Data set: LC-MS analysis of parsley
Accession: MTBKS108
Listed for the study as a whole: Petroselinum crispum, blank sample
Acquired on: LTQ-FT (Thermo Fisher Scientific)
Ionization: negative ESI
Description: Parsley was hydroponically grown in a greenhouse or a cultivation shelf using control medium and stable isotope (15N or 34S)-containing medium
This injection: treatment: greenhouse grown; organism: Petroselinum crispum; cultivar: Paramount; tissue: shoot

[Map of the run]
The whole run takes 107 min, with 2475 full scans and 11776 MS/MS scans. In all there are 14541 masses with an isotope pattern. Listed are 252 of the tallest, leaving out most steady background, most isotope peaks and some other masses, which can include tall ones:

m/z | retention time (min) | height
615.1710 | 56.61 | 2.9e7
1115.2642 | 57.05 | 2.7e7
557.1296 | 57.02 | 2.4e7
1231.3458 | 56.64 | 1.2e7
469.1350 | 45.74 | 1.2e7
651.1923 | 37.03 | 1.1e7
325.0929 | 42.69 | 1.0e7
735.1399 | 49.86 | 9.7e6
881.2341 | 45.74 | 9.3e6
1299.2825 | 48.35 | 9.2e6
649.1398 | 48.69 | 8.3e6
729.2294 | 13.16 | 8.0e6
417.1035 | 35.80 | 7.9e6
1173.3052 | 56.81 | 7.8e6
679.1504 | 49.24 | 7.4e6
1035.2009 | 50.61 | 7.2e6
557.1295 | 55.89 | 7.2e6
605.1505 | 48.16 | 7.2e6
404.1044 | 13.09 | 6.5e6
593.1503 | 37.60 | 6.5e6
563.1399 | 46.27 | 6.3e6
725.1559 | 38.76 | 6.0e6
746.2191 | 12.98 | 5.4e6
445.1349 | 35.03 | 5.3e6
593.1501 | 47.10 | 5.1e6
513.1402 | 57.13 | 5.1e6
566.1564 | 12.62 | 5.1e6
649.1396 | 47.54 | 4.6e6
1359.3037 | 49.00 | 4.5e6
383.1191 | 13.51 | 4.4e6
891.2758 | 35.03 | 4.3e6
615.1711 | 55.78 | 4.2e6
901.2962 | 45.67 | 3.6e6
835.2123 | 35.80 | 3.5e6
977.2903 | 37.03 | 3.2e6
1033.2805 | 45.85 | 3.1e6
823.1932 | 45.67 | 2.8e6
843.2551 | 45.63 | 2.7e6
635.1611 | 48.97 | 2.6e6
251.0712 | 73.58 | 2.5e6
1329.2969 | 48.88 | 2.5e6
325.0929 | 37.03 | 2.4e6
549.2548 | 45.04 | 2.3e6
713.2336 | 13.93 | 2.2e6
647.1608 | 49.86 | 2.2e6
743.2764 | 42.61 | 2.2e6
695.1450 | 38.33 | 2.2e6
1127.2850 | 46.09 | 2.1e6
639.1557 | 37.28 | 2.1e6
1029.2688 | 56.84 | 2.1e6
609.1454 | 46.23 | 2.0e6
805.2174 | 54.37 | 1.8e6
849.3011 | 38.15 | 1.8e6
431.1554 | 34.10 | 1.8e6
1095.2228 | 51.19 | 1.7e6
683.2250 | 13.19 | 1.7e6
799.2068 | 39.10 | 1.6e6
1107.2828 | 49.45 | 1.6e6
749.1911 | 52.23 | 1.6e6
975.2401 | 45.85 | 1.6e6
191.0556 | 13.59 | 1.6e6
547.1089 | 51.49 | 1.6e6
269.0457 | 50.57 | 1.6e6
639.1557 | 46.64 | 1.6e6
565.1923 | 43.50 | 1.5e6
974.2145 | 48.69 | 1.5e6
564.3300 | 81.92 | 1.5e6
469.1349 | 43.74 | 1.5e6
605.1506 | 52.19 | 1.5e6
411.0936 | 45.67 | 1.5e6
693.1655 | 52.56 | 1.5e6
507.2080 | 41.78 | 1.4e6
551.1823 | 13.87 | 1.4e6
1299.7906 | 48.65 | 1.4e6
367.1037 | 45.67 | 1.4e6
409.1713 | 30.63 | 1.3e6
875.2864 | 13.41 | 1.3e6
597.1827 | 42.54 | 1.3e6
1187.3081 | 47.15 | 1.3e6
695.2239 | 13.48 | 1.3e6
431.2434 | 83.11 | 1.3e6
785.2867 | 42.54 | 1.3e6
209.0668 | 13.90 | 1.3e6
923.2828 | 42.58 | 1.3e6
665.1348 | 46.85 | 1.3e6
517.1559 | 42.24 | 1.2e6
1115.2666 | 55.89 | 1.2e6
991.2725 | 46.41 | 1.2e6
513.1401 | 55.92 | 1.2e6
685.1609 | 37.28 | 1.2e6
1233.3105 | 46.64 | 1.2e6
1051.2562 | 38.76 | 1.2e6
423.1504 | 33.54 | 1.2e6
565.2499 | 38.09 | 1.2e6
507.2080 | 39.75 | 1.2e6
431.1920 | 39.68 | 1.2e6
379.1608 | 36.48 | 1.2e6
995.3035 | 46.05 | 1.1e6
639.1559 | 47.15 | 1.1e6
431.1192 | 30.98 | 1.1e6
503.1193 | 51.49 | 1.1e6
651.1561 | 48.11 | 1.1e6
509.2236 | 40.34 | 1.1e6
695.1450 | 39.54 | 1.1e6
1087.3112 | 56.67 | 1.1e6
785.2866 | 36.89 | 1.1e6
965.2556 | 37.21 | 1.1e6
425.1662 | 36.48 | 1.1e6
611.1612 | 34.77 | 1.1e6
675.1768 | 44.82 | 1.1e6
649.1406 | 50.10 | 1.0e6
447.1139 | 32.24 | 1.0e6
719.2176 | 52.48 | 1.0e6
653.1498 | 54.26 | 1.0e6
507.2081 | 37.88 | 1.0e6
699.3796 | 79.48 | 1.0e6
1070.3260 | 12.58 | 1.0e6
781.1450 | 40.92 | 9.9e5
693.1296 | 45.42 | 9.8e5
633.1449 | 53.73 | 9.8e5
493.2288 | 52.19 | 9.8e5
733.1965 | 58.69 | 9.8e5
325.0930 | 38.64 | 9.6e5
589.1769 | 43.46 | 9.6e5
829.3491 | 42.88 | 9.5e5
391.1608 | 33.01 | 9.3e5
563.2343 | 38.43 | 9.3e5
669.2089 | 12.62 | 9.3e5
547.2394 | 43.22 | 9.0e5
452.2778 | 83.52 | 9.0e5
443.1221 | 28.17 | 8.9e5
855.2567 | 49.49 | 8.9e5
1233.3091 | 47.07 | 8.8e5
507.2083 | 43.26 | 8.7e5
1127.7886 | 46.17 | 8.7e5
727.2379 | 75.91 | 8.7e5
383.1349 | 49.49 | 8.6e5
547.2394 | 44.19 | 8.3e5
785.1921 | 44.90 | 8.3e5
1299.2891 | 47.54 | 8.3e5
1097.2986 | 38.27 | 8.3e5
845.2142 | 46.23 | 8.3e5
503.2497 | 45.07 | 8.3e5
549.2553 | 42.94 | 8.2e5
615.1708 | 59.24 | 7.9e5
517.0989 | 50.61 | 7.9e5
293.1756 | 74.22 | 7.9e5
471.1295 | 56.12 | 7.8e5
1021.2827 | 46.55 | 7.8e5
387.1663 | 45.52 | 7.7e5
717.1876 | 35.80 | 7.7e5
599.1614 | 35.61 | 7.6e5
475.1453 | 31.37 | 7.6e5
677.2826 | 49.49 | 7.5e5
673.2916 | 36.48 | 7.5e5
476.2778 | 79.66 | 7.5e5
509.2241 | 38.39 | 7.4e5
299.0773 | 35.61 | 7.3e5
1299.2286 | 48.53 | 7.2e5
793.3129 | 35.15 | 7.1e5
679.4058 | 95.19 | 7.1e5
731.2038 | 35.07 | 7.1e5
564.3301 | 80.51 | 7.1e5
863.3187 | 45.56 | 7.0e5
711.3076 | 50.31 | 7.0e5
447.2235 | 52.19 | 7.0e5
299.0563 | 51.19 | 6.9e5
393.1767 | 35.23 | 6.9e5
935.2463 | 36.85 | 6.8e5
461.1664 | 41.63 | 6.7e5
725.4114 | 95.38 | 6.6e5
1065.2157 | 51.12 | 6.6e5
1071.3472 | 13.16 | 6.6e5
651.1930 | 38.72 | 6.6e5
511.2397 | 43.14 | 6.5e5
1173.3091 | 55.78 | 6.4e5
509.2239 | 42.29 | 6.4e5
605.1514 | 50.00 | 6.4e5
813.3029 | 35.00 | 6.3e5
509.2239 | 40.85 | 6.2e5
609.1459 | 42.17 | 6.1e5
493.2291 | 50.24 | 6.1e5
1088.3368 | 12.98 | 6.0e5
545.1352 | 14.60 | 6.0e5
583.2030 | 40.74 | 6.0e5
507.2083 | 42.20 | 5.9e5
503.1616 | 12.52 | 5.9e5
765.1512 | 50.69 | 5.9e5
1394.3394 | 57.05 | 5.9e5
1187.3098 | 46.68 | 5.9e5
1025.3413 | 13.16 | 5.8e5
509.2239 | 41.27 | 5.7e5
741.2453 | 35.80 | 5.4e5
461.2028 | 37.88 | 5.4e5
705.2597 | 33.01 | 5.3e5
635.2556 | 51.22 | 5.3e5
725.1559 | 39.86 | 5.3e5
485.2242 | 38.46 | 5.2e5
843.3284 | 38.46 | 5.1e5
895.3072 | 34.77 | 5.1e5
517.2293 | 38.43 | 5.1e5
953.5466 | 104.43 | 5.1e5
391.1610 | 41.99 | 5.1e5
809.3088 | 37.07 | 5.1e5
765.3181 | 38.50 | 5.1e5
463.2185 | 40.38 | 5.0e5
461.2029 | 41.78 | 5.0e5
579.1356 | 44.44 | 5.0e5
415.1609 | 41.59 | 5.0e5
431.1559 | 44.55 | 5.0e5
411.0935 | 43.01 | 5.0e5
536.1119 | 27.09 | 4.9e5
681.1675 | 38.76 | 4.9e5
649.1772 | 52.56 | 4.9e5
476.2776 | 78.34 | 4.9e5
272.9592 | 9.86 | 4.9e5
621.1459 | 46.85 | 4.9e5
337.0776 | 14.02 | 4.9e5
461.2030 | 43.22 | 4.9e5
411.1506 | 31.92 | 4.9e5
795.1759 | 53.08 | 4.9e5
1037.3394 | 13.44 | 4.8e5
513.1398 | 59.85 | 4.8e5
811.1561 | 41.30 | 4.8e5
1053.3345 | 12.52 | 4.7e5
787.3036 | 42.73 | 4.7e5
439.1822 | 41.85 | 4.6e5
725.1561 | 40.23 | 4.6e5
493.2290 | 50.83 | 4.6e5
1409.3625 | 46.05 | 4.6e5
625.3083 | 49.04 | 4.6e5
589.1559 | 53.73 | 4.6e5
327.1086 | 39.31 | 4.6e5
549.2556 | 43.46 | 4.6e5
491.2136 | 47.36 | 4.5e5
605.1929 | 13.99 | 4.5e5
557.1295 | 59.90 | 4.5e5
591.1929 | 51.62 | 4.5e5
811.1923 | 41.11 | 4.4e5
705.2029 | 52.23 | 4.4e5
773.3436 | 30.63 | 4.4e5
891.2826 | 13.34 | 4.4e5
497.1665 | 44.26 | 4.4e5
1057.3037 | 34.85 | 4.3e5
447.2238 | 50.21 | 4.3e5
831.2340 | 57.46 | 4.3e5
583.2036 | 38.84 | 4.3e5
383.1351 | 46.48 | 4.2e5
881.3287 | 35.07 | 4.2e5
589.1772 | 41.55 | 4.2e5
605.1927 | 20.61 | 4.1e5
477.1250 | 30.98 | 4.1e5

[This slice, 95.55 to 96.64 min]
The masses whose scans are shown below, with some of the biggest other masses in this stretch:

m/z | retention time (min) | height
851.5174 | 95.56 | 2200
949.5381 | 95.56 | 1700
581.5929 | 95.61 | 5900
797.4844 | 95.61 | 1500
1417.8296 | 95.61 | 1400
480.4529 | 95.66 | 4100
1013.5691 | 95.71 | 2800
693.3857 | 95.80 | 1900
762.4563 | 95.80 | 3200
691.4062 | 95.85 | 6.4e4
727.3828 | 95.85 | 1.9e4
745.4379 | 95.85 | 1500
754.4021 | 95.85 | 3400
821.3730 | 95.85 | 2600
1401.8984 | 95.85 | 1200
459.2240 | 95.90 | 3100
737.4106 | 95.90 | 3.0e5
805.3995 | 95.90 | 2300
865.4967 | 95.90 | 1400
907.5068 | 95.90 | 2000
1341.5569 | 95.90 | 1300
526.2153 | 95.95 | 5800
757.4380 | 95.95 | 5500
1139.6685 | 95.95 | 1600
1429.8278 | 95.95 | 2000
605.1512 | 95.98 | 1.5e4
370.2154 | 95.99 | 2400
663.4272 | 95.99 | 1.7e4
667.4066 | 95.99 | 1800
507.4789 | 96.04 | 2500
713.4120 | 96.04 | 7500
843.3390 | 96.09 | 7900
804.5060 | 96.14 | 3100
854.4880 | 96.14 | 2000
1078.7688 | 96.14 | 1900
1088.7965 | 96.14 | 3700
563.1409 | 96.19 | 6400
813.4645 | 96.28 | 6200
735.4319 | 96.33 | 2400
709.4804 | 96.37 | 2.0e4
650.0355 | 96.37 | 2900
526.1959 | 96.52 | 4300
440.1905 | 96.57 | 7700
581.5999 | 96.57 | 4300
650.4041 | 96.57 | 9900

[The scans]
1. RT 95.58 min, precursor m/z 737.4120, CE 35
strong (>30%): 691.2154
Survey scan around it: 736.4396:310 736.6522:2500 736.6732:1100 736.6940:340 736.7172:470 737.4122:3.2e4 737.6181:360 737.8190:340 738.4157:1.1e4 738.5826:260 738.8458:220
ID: Tentative composition C39H61O13-. This ion alone may not settle the call. Much of the strong signal is not assigned to this ion.

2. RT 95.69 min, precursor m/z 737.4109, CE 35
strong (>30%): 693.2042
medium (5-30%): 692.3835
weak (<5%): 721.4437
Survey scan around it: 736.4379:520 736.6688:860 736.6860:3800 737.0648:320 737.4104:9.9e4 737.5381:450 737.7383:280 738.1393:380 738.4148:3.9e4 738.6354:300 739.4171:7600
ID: Tentative composition C39H61O13-. This ion alone may not settle the call. Much of the strong signal is not assigned to this ion.

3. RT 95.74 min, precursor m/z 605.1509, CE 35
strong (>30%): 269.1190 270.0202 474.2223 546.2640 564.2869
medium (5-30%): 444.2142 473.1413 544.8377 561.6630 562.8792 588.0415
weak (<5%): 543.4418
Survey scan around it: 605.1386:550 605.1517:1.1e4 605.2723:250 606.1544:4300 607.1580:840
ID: Composition C28H29O15-; not identified further. This scan alone may not settle the call. Much of the strong signal is not assigned to this ion.

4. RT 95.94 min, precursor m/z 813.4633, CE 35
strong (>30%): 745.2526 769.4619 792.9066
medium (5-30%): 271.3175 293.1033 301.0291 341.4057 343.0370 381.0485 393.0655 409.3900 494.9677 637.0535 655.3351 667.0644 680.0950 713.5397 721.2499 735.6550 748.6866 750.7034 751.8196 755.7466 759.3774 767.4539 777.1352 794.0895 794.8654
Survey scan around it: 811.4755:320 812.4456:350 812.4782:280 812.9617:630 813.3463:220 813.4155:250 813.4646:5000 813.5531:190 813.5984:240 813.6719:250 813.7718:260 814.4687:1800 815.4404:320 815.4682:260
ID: Tentative composition C42H69O15-. Much of the strong signal is not assigned to this ion.

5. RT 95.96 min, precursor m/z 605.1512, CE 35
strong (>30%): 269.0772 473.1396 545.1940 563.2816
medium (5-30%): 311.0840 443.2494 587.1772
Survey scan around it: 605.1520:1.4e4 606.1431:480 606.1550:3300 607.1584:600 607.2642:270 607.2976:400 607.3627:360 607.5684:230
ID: Tentative composition C28H29O15-. This scan alone may not settle the call. Much of the strong signal is not assigned to this ion.

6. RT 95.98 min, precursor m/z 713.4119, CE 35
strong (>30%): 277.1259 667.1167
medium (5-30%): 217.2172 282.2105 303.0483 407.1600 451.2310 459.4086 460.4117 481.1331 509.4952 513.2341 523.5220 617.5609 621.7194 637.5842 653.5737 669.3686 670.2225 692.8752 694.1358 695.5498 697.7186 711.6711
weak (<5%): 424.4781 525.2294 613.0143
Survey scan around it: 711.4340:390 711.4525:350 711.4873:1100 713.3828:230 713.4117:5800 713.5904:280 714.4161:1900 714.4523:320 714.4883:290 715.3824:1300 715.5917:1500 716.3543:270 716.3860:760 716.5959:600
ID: Tentative composition C37H61O13-. This scan alone may not settle the call. Much of the strong signal is not assigned to this ion.

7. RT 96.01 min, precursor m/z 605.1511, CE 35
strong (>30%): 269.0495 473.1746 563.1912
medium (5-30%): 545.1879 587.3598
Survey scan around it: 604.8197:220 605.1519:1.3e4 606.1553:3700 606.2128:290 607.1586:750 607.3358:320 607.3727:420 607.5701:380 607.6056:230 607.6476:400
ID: Tentative composition C28H29O15-. This scan alone may not settle the call. Much of the strong signal is not assigned to this ion.

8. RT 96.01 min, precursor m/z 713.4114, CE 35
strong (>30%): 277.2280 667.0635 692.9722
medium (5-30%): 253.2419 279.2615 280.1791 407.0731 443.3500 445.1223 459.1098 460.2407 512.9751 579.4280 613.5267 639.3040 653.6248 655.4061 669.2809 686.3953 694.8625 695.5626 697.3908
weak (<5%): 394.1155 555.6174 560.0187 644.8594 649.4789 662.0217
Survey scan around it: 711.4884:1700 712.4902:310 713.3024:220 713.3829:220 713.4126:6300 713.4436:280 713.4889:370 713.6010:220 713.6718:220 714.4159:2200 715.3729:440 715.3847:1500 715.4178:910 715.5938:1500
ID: Tentative composition C37H61O13-. This scan alone may not settle the call. Much of the strong signal is not assigned to this ion.

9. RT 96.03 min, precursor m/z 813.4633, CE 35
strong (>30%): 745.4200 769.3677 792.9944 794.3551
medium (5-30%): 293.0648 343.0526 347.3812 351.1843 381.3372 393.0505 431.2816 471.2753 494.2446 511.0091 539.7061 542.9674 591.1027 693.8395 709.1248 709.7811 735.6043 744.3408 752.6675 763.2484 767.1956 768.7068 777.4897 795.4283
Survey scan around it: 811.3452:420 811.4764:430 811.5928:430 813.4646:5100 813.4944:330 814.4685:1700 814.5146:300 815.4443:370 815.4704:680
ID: Tentative composition C42H69O15-. Much of the strong signal is not assigned to this ion.

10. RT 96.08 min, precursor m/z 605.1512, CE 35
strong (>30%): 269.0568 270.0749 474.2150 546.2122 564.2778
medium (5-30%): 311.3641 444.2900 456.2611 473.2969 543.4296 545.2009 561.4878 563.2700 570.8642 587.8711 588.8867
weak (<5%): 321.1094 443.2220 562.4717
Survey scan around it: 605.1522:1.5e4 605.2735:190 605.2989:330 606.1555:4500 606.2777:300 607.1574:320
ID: Tentative composition C28H29O15-. This scan alone may not settle the call. Much of the strong signal is not assigned to this ion.

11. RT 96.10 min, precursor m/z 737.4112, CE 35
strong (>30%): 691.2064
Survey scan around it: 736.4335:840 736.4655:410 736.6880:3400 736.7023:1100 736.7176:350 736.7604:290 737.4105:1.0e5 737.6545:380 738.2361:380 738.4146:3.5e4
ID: Tentative composition C39H61O13-. This ion alone may not settle the call. Much of the strong signal is not assigned to this ion.

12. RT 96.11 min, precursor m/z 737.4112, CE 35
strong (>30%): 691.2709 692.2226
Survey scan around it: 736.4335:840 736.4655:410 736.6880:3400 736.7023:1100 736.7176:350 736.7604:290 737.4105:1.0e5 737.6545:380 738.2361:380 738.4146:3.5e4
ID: Tentative composition C39H61O13-. This ion alone may not settle the call. Much of the strong signal is not assigned to this ion.

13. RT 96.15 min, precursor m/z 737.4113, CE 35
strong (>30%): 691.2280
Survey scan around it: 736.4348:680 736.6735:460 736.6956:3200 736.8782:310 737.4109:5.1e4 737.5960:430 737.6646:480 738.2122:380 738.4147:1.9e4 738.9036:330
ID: Tentative composition C39H61O13-. This ion alone may not settle the call. Much of the strong signal is not assigned to this ion.

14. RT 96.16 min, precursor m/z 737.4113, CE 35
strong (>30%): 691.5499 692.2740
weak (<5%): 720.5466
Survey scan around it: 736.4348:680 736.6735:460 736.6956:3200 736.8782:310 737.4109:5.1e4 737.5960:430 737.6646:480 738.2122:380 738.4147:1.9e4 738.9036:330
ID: Tentative composition C39H61O13-. This ion alone may not settle the call. Much of the strong signal is not assigned to this ion.

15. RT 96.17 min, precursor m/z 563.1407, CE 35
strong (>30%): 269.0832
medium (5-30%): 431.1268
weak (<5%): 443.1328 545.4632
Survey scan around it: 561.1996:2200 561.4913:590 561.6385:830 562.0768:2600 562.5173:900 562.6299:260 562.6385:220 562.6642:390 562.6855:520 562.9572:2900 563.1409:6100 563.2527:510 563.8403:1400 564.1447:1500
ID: Tentative composition C26H27O14-. The spectrum may be mixed.
Peak formulas, by exact mass: 269.0832: C16H13O4-; 443.1328: C23H23O9-

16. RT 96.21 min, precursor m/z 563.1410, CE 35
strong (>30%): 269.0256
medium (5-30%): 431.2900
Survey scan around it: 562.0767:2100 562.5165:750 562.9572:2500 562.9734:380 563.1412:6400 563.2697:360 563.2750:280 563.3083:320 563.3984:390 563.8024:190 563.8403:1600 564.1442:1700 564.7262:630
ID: Tentative composition C26H27O14-. This scan alone may not settle the call. The spectrum may be mixed.

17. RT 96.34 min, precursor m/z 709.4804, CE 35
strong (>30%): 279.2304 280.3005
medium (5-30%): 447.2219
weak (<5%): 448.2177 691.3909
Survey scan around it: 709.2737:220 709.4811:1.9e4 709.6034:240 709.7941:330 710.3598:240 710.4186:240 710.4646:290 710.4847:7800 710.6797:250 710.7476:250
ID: Tentative composition C40H70O8P-. This scan alone may not settle the call.

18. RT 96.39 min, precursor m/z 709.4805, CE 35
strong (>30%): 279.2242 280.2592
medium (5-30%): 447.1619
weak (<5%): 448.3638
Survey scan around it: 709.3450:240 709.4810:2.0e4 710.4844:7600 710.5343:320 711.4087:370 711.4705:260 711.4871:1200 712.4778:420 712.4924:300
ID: C40H70O8P-; most likely C40H71O8P as [M-H]-. No structure assigned. This scan alone may not settle the call.

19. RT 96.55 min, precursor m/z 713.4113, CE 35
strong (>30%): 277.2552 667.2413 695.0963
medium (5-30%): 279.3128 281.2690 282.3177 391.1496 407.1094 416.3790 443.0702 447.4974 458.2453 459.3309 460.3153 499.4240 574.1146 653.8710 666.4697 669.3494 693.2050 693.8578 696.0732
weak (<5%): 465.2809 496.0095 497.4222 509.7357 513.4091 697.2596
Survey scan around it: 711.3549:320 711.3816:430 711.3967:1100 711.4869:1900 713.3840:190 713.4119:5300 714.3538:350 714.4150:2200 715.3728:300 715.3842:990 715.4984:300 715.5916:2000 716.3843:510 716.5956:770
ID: Tentative composition C37H61O13-. This scan alone may not settle the call. Much of the strong signal is not assigned to this ion.

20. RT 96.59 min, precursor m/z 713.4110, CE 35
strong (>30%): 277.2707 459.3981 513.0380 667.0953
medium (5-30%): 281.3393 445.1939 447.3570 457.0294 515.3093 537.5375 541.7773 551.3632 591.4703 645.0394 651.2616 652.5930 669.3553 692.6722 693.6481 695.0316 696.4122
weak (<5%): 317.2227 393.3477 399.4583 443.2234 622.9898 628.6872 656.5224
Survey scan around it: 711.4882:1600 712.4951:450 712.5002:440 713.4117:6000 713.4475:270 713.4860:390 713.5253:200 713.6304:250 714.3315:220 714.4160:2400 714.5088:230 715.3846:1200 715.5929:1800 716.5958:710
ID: Tentative composition C37H61O13-. Much of the strong signal is not assigned to this ion.

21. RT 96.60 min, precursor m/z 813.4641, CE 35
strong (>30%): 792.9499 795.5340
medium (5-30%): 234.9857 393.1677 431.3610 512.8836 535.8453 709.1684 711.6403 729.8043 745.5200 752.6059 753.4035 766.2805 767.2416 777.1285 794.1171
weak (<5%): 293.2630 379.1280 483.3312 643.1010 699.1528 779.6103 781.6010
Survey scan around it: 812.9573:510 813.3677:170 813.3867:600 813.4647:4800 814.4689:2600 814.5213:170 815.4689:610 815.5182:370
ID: Tentative composition C42H69O15-. Much of the strong signal is not assigned to this ion.

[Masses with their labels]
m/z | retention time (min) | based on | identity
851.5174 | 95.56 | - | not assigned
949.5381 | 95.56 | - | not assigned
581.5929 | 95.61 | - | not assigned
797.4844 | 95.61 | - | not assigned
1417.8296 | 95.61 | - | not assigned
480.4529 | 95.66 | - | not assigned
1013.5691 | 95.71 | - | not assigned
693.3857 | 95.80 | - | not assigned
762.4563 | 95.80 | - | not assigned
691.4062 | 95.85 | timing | probably [M-H]- of the molecule that gives 737.4106 (tentatively C38H60O11)
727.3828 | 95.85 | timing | probably [M+Cl]- of the molecule that gives 737.4106 (tentatively C38H60O11)
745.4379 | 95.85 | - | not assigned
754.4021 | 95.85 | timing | probably [M+NO3]- of the molecule that gives 737.4106 (tentatively C38H60O11)
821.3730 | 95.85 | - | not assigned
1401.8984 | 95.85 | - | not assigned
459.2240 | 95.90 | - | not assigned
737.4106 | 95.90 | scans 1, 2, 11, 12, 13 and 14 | tentatively C39H61O13- (the spectrum may be mixed), which with 691.4062, 727.3828, 754.4021 and 805.3995 fits [M+HCOO]- of C38H60O11
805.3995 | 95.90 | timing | probably [M+HCOO+HCOONa]- of the molecule that gives 737.4106 (tentatively C38H60O11)
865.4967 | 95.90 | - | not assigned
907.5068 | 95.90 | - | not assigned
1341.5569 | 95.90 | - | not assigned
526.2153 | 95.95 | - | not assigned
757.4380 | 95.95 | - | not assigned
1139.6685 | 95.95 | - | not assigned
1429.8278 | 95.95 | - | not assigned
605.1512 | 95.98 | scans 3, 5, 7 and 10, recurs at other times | probably C28H29O15- (the spectrum may be mixed) (perhaps background, or a peak's tail)
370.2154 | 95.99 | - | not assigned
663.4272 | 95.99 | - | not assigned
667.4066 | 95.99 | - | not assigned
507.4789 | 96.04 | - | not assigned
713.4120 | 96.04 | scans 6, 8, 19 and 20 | tentatively C37H61O13- (the spectrum may be mixed)
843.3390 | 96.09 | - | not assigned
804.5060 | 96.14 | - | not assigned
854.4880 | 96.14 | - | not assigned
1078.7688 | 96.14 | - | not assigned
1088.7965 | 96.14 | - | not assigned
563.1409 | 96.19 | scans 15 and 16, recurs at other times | tentatively C26H27O14- (the spectrum may be mixed) (perhaps background, or a peak's tail)
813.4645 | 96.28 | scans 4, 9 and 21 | tentatively C42H69O15- (the spectrum may be mixed)
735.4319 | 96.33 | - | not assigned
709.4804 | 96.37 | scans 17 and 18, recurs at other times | probably C40H71O8P [M-H]- (perhaps background, or a peak's tail)
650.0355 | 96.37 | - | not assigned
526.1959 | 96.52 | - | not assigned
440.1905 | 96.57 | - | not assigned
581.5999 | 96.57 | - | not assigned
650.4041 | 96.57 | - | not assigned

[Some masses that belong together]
- At 95.90 min, 5 masses probably come from one molecule, C38H60O11: 737.4106 [M+HCOO]-, 691.4062 [M-H]-, 727.3828 [M+Cl]-, 754.4021 [M+NO3]- and 805.3995 [M+HCOO+HCOONa]-.